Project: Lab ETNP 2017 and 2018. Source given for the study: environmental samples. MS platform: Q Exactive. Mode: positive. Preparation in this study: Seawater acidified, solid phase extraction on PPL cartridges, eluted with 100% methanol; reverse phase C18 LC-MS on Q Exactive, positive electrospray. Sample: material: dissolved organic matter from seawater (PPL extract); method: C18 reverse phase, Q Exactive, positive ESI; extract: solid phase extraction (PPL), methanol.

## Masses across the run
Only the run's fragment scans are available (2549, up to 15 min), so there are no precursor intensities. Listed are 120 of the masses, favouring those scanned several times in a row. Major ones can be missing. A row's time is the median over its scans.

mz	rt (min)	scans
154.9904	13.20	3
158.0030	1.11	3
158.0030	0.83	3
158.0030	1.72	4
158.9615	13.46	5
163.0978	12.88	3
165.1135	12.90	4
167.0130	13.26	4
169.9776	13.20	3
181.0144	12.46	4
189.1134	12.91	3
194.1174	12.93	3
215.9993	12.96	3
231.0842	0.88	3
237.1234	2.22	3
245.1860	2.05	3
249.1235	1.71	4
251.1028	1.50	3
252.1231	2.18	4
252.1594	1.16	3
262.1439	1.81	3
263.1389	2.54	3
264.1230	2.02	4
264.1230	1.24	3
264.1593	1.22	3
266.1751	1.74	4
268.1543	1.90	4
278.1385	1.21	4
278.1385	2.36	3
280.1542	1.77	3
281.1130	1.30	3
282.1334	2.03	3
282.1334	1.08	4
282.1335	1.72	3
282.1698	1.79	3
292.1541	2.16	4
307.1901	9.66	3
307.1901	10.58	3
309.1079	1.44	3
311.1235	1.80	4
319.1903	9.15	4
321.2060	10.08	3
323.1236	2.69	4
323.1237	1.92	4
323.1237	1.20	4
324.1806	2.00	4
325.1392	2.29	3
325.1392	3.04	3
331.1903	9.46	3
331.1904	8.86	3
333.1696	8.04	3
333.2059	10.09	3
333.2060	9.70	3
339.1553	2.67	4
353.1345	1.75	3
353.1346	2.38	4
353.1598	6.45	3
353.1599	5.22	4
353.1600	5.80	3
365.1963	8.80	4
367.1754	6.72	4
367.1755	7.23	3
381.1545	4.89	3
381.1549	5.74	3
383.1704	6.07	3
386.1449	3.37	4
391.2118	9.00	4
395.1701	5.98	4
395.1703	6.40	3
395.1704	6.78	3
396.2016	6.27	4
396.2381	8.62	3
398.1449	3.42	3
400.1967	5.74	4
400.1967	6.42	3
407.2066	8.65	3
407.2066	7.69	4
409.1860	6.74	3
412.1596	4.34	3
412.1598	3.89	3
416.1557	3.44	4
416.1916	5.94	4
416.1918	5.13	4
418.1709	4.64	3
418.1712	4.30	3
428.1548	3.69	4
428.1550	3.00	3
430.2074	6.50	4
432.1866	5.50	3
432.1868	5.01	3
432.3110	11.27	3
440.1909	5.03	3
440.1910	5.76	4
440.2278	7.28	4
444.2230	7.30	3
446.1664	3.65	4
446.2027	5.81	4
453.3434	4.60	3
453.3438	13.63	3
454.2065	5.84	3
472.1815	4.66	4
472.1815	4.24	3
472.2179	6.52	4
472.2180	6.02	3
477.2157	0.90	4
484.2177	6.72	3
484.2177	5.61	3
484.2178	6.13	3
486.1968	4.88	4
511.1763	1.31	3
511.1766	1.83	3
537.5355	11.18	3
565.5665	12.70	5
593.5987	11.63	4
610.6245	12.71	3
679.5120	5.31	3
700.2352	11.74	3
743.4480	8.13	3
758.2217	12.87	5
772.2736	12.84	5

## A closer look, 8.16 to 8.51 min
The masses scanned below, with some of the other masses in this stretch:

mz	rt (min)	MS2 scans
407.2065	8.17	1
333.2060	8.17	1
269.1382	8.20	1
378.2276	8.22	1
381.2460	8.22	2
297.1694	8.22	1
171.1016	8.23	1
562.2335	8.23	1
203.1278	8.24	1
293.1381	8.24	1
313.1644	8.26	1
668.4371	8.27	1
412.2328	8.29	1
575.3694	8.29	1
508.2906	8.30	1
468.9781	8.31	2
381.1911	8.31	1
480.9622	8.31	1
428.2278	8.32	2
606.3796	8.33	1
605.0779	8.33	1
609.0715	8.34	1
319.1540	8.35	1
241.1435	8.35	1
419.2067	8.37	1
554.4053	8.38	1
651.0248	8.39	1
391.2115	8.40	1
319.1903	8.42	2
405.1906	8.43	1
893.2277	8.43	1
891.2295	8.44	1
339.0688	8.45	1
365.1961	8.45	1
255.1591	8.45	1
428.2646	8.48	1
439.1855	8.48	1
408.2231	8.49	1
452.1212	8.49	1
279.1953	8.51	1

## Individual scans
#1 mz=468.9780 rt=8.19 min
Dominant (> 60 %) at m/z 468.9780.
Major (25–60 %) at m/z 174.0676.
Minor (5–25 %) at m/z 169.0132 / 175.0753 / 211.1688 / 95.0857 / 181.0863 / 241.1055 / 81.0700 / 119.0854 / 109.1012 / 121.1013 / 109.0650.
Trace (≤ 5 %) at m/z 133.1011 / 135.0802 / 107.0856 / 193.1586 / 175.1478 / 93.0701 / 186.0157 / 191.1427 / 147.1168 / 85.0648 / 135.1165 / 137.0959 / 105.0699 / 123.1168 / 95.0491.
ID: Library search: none. Formula: undetermined. Fragments with one fitting formula: 147.1168 C11H15+, 137.0959 C9H13O+, 135.1165 C10H15+, 135.0802 C9H11O+, 123.1168 C9H15+, 121.1013 C9H13+, 119.0854 C9H11+, 109.1012 C8H13+, 109.0650 C7H9O+, 107.0856 C8H11+, 105.0699 C8H9+, 95.0857 C7H11+, 95.0491 C6H7O+, 93.0701 C7H9+, 85.0648 C5H9O+, 81.0700 C6H9+.

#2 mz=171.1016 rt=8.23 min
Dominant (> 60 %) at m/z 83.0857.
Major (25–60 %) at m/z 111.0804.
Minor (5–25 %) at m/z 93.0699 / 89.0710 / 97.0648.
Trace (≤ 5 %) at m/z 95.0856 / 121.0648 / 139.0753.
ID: Ion formula C9H15O3+; adduct and structure open.
Annotated peaks: 83.0857 = C6H11+ (loss of C3H4O3) | 93.0699 = C7H9+ (loss of C2H6O3) | 95.0856 = C7H11+ (loss of C2H4O3) | 97.0648 = C6H9O+ (loss of C3H6O2) | 111.0804 = C7H11O+ (loss of C2H4O2) | 121.0648 = C8H9O+ | 139.0753 = C8H11O2+ (loss of CH4O)

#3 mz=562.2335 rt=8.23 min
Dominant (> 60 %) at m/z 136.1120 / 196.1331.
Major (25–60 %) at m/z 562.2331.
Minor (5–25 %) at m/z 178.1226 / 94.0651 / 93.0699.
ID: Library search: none. Ranked ion formulas (unconfirmed): C21H40NO16+ 0.86; C34H32N3O5+ 0.11. Under C21H40NO16+: assigned ions: 196.1331 C11H18NO2+, 178.1226 C11H16NO+, 136.1120 C9H14N+, 94.0651 C6H8N+, 93.0699 C7H9+.

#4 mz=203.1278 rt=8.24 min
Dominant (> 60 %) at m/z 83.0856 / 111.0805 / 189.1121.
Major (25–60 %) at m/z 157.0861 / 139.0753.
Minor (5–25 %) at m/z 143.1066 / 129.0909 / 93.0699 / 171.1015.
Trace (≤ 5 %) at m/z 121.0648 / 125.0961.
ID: C10H19O4+; most likely C10H18O4 as [M+H]+. No structure assigned. Class: Fatty Acyls.
Annotated peaks: 83.0856 = C6H11+ (loss of C4H8O4) | 93.0699 = C7H9+ | 111.0805 = C7H11O+ (loss of C3H8O3) | 121.0648 = C8H9O+ | 125.0961 = C8H13O+ (loss of C2H6O3) | 129.0909 = C7H13O2+ (loss of C3H6O2) | 139.0753 = C8H11O2+ | 143.1066 = C8H15O2+ (loss of C2H4O2) | 157.0861 = C8H13O3+ (loss of C2H6O) | 171.1015 = C9H15O3+ (loss of CH4O) | 189.1121 = C9H17O4+ (loss of CH2)
Chance of each structure for C10H18O4 [M+H]+: 8-ethoxy-8-oxooctanoic acid, CCOC(=O)CCCCCCC(=O)O (0.18) | Dimethyl suberate, COC(=O)CCCCCCC(=O)OC (0.13) | Sebacic acid, O=C(O)CCCCCCCCC(=O)O (0.09) | COC(=O)CCCCCCCC(=O)O (0.08) | none of these (0.52)

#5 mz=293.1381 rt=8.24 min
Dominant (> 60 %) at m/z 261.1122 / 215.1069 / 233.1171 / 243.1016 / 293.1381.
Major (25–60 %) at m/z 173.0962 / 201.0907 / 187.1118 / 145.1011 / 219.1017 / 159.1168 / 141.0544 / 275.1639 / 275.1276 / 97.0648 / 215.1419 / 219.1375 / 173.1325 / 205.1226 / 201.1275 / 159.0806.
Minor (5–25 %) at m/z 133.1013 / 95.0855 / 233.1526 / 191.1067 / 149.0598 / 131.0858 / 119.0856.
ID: Ion formula C16H21O5+; adduct and structure open.
Annotated peaks: 95.0855 = C7H11+ (loss of C9H10O5) | 97.0648 = C6H9O+ (loss of C10H12O4) | 119.0856 = C9H11+ (loss of C7H10O5) | 131.0858 = C10H11+ (loss of C6H10O5) | 141.0544 = C7H9O3+ (loss of C9H12O2) | 145.1011 = C11H13+ (loss of C5H8O5) | 149.0598 = C9H9O2+ (loss of C7H12O3) | 159.0806 = C11H11O+ (loss of C5H10O4) | 159.1168 = C12H15+ (loss of C4H6O5) | 173.0962 = C12H13O+ (loss of C4H8O4) | 173.1325 = C13H17+ (loss of C3H4O5) | 187.1118 = C13H15O+ (loss of C3H6O4) | 191.1067 = C12H15O2+ (loss of C4H6O3) | 201.0907 = C13H13O2+ (loss of C3H8O3) | 201.1275 = C14H17O+ (loss of C2H4O4) | 205.1226 = C13H17O2+ (loss of C3H4O3) | 215.1069 = C14H15O2+ (loss of C2H6O3) | 219.1017 = C13H15O3+ (loss of C3H6O2) | 219.1375 = C14H19O2+ (loss of C2H2O3) | 233.1171 = C14H17O3+ (loss of C2H4O2) | 243.1016 = C15H15O3+ | 261.1122 = C15H17O4+ (loss of CH4O) | 275.1276 = C16H19O4+ (loss of H2O) | 293.1381 = precursor

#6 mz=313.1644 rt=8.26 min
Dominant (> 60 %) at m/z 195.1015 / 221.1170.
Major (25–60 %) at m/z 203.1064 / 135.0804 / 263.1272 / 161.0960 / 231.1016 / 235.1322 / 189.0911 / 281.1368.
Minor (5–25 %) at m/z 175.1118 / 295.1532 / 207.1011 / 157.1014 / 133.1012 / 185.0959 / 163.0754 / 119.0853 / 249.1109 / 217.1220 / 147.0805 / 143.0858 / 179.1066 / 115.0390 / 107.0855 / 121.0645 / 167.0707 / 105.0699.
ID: C16H25O6+; most likely C16H24O6 as [M+H]+. No structure assigned.
Annotated peaks: 105.0699 = C8H9+ | 107.0855 = C8H11+ | 115.0390 = C5H7O3+ (loss of C11H18O3) | 119.0853 = C9H11+ (loss of C7H14O6) | 121.0645 = C8H9O+ (loss of C8H16O5) | 135.0804 = C9H11O+ (loss of C7H14O5) | 143.0858 = C11H11+ | 147.0805 = C10H11O+ (loss of C6H14O5) | 157.1014 = C12H13+ | 161.0960 = C11H13O+ (loss of C5H12O5) | 163.0754 = C10H11O2+ (loss of C6H14O4) | 167.0707 = C9H11O3+ (loss of C7H14O3) | 175.1118 = C12H15O+ (loss of C4H10O5) | 179.1066 = C11H15O2+ (loss of C5H10O4) | 185.0959 = C13H13O+ | 195.1015 = C11H15O3+ (loss of C5H10O3) | 203.1064 = C13H15O2+ | 207.1011 = C12H15O3+ (loss of C4H10O3) | 217.1220 = C14H17O2+ | 221.1170 = C13H17O3+ (loss of C3H8O3) | 231.1016 = C14H15O3+ | 235.1322 = C14H19O3+ (loss of C2H6O3) | 263.1272 = C15H19O4+ | 295.1532 = C16H23O5+ (loss of H2O)

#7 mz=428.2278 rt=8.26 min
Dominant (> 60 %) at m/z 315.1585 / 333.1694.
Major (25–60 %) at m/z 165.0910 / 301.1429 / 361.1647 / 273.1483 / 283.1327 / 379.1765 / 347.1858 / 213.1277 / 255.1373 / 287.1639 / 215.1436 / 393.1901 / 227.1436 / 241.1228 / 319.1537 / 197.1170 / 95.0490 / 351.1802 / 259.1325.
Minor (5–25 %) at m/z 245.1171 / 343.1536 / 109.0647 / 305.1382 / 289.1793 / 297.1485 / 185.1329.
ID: C21H34NO8+; most likely C21H30O8 as [M+NH4]+. No structure assigned.
Annotated peaks: 95.0490 = C6H7O+ | 109.0647 = C7H9O+ | 165.0910 = C10H13O2+ | 185.1329 = C14H17+ | 197.1170 = C11H17O3+ | 213.1277 = C15H17O+ | 215.1436 = C15H19O+ | 227.1436 = C16H19O+ | 283.1327 = C18H19O3+ | 287.1639 = C18H23O3+ | 289.1793 = C18H25O3+ (loss of C3H9NO5) | 297.1485 = C19H21O3+ | 301.1429 = C18H21O4+ | 315.1585 = C19H23O4+ | 319.1537 = C18H23O5+ | 333.1694 = C19H25O5+ | 343.1536 = C20H23O5+ | 347.1858 = C20H27O5+ | 351.1802 = C19H27O6+ (loss of C2H7NO2) | 361.1647 = C20H25O6+ | 379.1765 = C20H27O7+ | 393.1901 = C21H29O7+ (loss of H2O + NH3)

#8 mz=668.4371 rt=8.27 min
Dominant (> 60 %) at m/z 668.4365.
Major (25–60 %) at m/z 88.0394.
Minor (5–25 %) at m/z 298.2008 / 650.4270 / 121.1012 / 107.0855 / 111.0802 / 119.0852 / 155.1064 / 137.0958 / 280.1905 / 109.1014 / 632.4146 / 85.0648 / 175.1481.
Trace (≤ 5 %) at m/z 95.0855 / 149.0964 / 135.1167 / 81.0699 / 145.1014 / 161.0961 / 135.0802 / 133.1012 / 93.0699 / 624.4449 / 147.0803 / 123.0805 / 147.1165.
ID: Ion formula C36H62NO10+; adduct and structure open.
Annotated peaks: 81.0699 = C6H9+ | 85.0648 = C5H9O+ | 88.0394 = C3H6NO2+ | 93.0699 = C7H9+ | 95.0855 = C7H11+ | 107.0855 = C8H11+ | 109.1014 = C8H13+ | 111.0802 = C7H11O+ | 119.0852 = C9H11+ | 121.1012 = C9H13+ | 123.0805 = C8H11O+ | 135.0802 = C9H11O+ | 135.1167 = C10H15+ | 137.0958 = C9H13O+ | 145.1014 = C11H13+ | 147.0803 = C10H11O+ | 147.1165 = C11H15+ | 149.0964 = C10H13O+ | 155.1064 = C9H15O2+ | 161.0961 = C11H13O+ | 175.1481 = C13H19+ | 280.1905 = C16H26NO3+ | 298.2008 = C16H28NO4+ | 624.4449 = C35H62NO8+ (loss of CO2) | 632.4146 = C36H58NO8+ (loss of 2 H2O) | 650.4270 = C36H60NO9+ (loss of H2O) | 668.4365 = precursor

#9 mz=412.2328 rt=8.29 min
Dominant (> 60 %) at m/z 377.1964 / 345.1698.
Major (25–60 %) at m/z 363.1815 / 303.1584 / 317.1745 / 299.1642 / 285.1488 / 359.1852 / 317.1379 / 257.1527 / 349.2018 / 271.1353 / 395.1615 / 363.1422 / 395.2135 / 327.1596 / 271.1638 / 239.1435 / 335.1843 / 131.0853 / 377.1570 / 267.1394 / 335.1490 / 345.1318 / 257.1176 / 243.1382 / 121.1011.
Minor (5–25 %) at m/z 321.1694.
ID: C21H34NO7+; most likely C21H30O7 as [M+NH4]+. No structure assigned.
Annotated peaks: 121.1011 = C9H13+ | 131.0853 = C10H11+ | 285.1488 = C18H21O3+ | 299.1642 = C19H23O3+ | 303.1584 = C18H23O4+ | 317.1379 = C18H21O5+ | 317.1745 = C19H25O4+ | 321.1694 = C18H25O5+ (loss of C3H9NO2) | 327.1596 = C20H23O4+ | 335.1490 = C18H23O6+ | 335.1843 = C19H27O5+ (loss of C2H7NO2) | 345.1698 = C20H25O5+ | 349.2018 = C20H29O5+ (loss of CH5NO2) | 359.1852 = C21H27O5+ (loss of 2 H2O + NH3) | 363.1815 = C20H27O6+ | 377.1964 = C21H29O6+ (loss of H2O + NH3)

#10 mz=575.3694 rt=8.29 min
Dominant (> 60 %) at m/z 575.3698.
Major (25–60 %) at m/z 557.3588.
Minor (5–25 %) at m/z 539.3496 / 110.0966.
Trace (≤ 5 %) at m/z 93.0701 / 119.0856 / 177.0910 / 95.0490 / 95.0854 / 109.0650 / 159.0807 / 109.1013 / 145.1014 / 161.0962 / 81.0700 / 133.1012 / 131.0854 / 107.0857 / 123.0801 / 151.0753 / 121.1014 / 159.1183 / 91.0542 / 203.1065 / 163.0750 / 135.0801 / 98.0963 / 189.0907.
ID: Best ion formula, uncertain: C32H51N2O7+.
Annotated peaks: 81.0700 = C6H9+ | 91.0542 = C7H7+ | 93.0701 = C7H9+ | 95.0490 = C6H7O+ | 95.0854 = C7H11+ | 98.0963 = C6H12N+ | 107.0857 = C8H11+ | 109.0650 = C7H9O+ | 109.1013 = C8H13+ | 110.0966 = C7H12N+ | 119.0856 = C9H11+ | 121.1014 = C9H13+ | 123.0801 = C8H11O+ | 131.0854 = C10H11+ | 135.0801 = C9H11O+ | 145.1014 = C11H13+ | 151.0753 = C9H11O2+ | 159.0807 = C11H11O+ | 161.0962 = C11H13O+ | 163.0750 = C10H11O2+ | 177.0910 = C11H13O2+ | 189.0907 = C12H13O2+ | 203.1065 = C13H15O2+ | 539.3496 = C32H47N2O5+ (loss of 2 H2O) | 557.3588 = C32H49N2O6+ (loss of H2O) | 575.3698 = precursor

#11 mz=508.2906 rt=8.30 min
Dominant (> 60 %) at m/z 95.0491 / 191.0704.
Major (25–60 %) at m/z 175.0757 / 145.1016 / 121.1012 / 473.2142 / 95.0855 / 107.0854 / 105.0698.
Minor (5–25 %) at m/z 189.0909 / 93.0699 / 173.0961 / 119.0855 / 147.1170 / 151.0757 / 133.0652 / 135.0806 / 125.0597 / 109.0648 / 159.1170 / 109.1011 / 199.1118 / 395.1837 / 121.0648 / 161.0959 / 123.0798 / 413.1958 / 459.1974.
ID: C27H42NO8+; most likely C27H38O8 as [M+NH4]+. No structure assigned.
Annotated peaks: 93.0699 = C7H9+ | 95.0491 = C6H7O+ | 95.0855 = C7H11+ | 105.0698 = C8H9+ | 107.0854 = C8H11+ | 109.0648 = C7H9O+ | 109.1011 = C8H13+ | 119.0855 = C9H11+ | 121.0648 = C8H9O+ | 121.1012 = C9H13+ | 123.0798 = C8H11O+ | 125.0597 = C7H9O2+ | 133.0652 = C9H9O+ | 135.0806 = C9H11O+ | 145.1016 = C11H13+ | 147.1170 = C11H15+ | 151.0757 = C9H11O2+ | 159.1170 = C12H15+ | 161.0959 = C11H13O+ | 173.0961 = C12H13O+ | 175.0757 = C11H11O2+ | 189.0909 = C12H13O2+ | 191.0704 = C11H11O3+ | 199.1118 = C14H15O+ | 395.1837 = C24H27O5+ | 413.1958 = C24H29O6+

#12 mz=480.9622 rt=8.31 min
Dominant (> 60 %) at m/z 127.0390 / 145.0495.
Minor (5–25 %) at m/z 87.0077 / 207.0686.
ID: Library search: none. Formula: undetermined. Fragments with one fitting formula: 145.0495 C6H9O4+, 127.0390 C6H7O3+, 87.0077 C3H3O3+.

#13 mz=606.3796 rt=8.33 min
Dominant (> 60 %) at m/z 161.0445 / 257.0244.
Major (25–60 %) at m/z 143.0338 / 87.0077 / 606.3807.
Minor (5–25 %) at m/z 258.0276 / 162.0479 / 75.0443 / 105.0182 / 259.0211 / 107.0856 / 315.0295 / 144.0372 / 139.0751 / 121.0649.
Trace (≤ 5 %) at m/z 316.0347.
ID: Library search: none. Formula: undetermined. Fragments with one fitting formula: 161.0445 C6H9O5+, 121.0649 C8H9O+, 107.0856 C8H11+, 105.0182 C3H5O4+, 87.0077 C3H3O3+, 75.0443 C3H7O2+.

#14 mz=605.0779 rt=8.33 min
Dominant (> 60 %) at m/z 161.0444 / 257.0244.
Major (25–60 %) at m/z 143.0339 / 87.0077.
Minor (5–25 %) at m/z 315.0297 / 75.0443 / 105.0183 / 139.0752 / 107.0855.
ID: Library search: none. Ranked ion formulas (unconfirmed): C18H27N2O17P2+ 0.84. Top candidate: [M+H]+ of C18H26N2O17P2. Under C18H27N2O17P2+: assigned product ions: 161.0444 C6H9O5+, 143.0339 C6H7O4+, 139.0752 C8H11O2+, 107.0855 C8H11+, 105.0183 C3H5O4+, 87.0077 C3H3O3+, 75.0443 C3H7O2+.

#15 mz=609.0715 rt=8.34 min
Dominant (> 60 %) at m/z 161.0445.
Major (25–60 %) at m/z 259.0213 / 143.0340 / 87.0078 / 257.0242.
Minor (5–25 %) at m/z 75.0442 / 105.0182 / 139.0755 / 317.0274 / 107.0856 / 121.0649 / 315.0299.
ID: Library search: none. Ranked ion formulas (unconfirmed): C17H27N2O18P2+ 0.10. Fragments with one fitting formula: 161.0445 C6H9O5+, 143.0340 C6H7O4+, 121.0649 C8H9O+, 107.0856 C8H11+, 105.0182 C3H5O4+, 87.0078 C3H3O3+, 75.0442 C3H7O2+.

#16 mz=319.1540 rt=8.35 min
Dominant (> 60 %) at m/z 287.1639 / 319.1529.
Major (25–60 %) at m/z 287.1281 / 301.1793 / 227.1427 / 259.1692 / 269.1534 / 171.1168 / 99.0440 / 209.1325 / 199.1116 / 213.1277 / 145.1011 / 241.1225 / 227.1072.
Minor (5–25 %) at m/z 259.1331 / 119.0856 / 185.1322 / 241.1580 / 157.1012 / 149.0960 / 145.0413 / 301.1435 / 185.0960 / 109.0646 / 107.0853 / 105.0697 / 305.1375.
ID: Ion formula C18H23O5+; adduct and structure open.
Annotated peaks: 99.0440 = C5H7O2+ | 105.0697 = C8H9+ | 107.0853 = C8H11+ | 109.0646 = C7H9O+ | 119.0856 = C9H11+ | 145.1011 = C11H13+ (loss of C7H10O5) | 149.0960 = C10H13O+ (loss of C8H10O4) | 157.1012 = C12H13+ (loss of C6H10O5) | 171.1168 = C13H15+ (loss of C5H8O5) | 185.0960 = C13H13O+ (loss of C5H10O4) | 185.1322 = C14H17+ (loss of C4H6O5) | 199.1116 = C14H15O+ (loss of C4H8O4) | 209.1325 = C16H17+ (loss of C2H6O5) | 213.1277 = C15H17O+ (loss of C3H6O4) | 227.1072 = C15H15O2+ (loss of C3H8O3) | 227.1427 = C16H19O+ (loss of C2H4O4) | 241.1225 = C16H17O2+ (loss of C2H6O3) | 241.1580 = C17H21O+ (loss of CH2O4) | 259.1331 = C16H19O3+ (loss of C2H4O2) | 287.1281 = C17H19O4+ (loss of CH4O) | 301.1435 = C18H21O4+ (loss of H2O) | 305.1375 = C17H21O5+ (loss of CH2) | 319.1529 = precursor

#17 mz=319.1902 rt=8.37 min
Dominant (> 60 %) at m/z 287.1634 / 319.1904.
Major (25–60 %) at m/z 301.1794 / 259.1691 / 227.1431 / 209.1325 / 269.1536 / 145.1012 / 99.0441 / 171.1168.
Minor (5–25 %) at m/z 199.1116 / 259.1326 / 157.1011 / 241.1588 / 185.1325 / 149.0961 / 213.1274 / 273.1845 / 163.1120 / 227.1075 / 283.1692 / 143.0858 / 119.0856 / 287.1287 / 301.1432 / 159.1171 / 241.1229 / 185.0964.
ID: Ion formula C19H27O4+; adduct and structure open.
Annotated peaks: 99.0441 = C5H7O2+ | 119.0856 = C9H11+ | 143.0858 = C11H11+ (loss of C8H16O4) | 145.1012 = C11H13+ (loss of C8H14O4) | 149.0961 = C10H13O+ (loss of C9H14O3) | 157.1011 = C12H13+ (loss of C7H14O4) | 159.1171 = C12H15+ (loss of C7H12O4) | 163.1120 = C11H15O+ (loss of C8H12O3) | 171.1168 = C13H15+ (loss of C6H12O4) | 185.0964 = C13H13O+ (loss of C6H14O3) | 185.1325 = C14H17+ (loss of C5H10O4) | 199.1116 = C14H15O+ (loss of C5H12O3) | 209.1325 = C16H17+ | 213.1274 = C15H17O+ (loss of C4H10O3) | 227.1431 = C16H19O+ (loss of C3H8O3) | 241.1229 = C16H17O2+ | 241.1588 = C17H21O+ (loss of C2H6O3) | 259.1326 = C16H19O3+ (loss of C3H8O) | 259.1691 = C17H23O2+ (loss of C2H4O2) | 269.1536 = C18H21O2+ | 273.1845 = C18H25O2+ (loss of CH2O2) | 283.1692 = C19H23O2+ (loss of 2 H2O) | 287.1634 = C18H23O3+ (loss of CH4O) | 301.1794 = C19H25O3+ (loss of H2O) | 319.1904 = precursor

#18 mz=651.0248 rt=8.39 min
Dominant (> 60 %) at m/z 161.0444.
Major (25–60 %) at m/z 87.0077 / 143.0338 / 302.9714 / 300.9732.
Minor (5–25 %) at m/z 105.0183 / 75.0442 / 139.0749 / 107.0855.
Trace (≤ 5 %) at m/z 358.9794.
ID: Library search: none. Formula: undetermined. Fragments with one fitting formula: 107.0855 C8H11+, 105.0183 C3H5O4+, 87.0077 C3H3O3+, 75.0442 C3H7O2+.

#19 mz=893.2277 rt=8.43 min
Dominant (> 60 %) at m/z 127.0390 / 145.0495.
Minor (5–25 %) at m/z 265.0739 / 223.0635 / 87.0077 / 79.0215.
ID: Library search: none. Formula: undetermined. Fragments with one fitting formula: 145.0495 C6H9O4+, 127.0390 C6H7O3+, 87.0077 C3H3O3+.

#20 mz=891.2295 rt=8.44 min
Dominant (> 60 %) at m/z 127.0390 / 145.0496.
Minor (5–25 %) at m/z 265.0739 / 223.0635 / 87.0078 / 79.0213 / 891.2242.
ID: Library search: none. Formula: undetermined. Fragments with one fitting formula: 145.0496 C6H9O4+, 127.0390 C6H7O3+, 87.0078 C3H3O3+.

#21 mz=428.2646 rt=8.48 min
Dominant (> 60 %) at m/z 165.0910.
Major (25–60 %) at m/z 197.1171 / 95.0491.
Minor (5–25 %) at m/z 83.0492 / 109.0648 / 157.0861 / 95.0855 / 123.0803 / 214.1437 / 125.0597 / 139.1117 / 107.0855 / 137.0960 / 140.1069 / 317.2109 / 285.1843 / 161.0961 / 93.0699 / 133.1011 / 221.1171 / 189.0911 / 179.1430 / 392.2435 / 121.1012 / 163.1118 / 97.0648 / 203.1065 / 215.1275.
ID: C22H38NO7+; most likely C22H37NO7 as [M+H]+. No structure assigned.
Annotated peaks: 83.0492 = C5H7O+ | 93.0699 = C7H9+ | 95.0491 = C6H7O+ | 95.0855 = C7H11+ | 97.0648 = C6H9O+ | 107.0855 = C8H11+ | 109.0648 = C7H9O+ | 121.1012 = C9H13+ | 123.0803 = C8H11O+ | 125.0597 = C7H9O2+ | 137.0960 = C9H13O+ | 139.1117 = C9H15O+ | 140.1069 = C8H14NO+ | 157.0861 = C8H13O3+ | 161.0961 = C11H13O+ | 163.1118 = C11H15O+ | 165.0910 = C10H13O2+ | 179.1430 = C12H19O+ | 189.0911 = C12H13O2+ | 197.1171 = C11H17O3+ | 203.1065 = C13H15O2+ | 214.1437 = C11H20NO3+ | 215.1275 = C11H19O4+ | 221.1171 = C13H17O3+ | 285.1843 = C19H25O2+ | 317.2109 = C20H29O3+ | 392.2435 = C22H34NO5+ (loss of 2 H2O)

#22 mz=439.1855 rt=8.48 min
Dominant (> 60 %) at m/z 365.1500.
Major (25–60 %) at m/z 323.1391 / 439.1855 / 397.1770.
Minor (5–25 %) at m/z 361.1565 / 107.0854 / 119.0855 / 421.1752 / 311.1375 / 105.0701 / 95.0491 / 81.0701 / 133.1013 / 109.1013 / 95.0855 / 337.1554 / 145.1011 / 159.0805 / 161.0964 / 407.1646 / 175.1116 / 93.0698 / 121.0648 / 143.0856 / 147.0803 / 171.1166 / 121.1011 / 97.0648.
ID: C24H27N2O6+; most likely C24H26N2O6 as [M+H]+. No structure assigned.
Annotated peaks: 81.0701 = C6H9+ | 93.0698 = C7H9+ | 95.0491 = C6H7O+ | 95.0855 = C7H11+ | 97.0648 = C6H9O+ | 105.0701 = C8H9+ | 107.0854 = C8H11+ | 109.1013 = C8H13+ | 119.0855 = C9H11+ | 121.0648 = C8H9O+ | 121.1011 = C9H13+ | 143.0856 = C11H11+ | 145.1011 = C11H13+ | 147.0803 = C10H11O+ | 159.0805 = C11H11O+ | 161.0964 = C11H13O+ | 171.1166 = C13H15+ | 175.1116 = C12H15O+ | 311.1375 = C15H21NO6+• | 323.1391 = C19H19N2O3+ (loss of C5H8O3) | 337.1554 = C20H21N2O3+ (loss of C4H6O3) | 365.1500 = C21H21N2O4+ (loss of C3H6O2) | 397.1770 = C22H25N2O5+ (loss of C2H2O) | 421.1752 = C24H25N2O5+ (loss of H2O) | 439.1855 = precursor

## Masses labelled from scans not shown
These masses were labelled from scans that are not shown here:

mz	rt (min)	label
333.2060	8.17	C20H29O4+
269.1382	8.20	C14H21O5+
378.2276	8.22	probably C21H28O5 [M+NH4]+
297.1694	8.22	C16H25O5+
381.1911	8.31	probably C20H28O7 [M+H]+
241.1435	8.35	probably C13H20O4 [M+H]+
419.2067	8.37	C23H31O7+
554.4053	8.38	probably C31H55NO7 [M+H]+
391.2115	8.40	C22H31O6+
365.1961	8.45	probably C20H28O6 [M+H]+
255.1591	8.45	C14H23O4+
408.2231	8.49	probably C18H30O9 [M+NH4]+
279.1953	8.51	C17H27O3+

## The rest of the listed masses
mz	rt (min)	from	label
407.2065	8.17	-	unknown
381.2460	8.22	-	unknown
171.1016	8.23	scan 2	C9H15O3+
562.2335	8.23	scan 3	unknown
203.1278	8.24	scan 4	probably C10H18O4 [M+H]+
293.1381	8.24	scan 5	C16H21O5+
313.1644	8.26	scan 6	probably C16H24O6 [M+H]+
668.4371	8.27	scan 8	C36H62NO10+
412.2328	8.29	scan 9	probably C21H30O7 [M+NH4]+
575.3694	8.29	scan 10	tentatively C32H51N2O7+
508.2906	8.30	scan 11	probably C27H38O8 [M+NH4]+
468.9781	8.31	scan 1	unknown
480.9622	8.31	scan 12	unknown
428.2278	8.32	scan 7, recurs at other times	probably C21H30O8 [M+NH4]+ (perhaps background, or a peak's tail)
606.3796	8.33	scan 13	unknown
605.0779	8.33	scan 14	unknown
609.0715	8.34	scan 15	unknown
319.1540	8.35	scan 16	C18H23O5+
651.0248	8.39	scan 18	unknown
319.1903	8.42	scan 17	C19H27O4+
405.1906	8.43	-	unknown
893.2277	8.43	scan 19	unknown
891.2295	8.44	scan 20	unknown
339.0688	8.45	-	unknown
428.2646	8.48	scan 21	probably C22H37NO7 [M+H]+
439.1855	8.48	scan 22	probably C24H26N2O6 [M+H]+
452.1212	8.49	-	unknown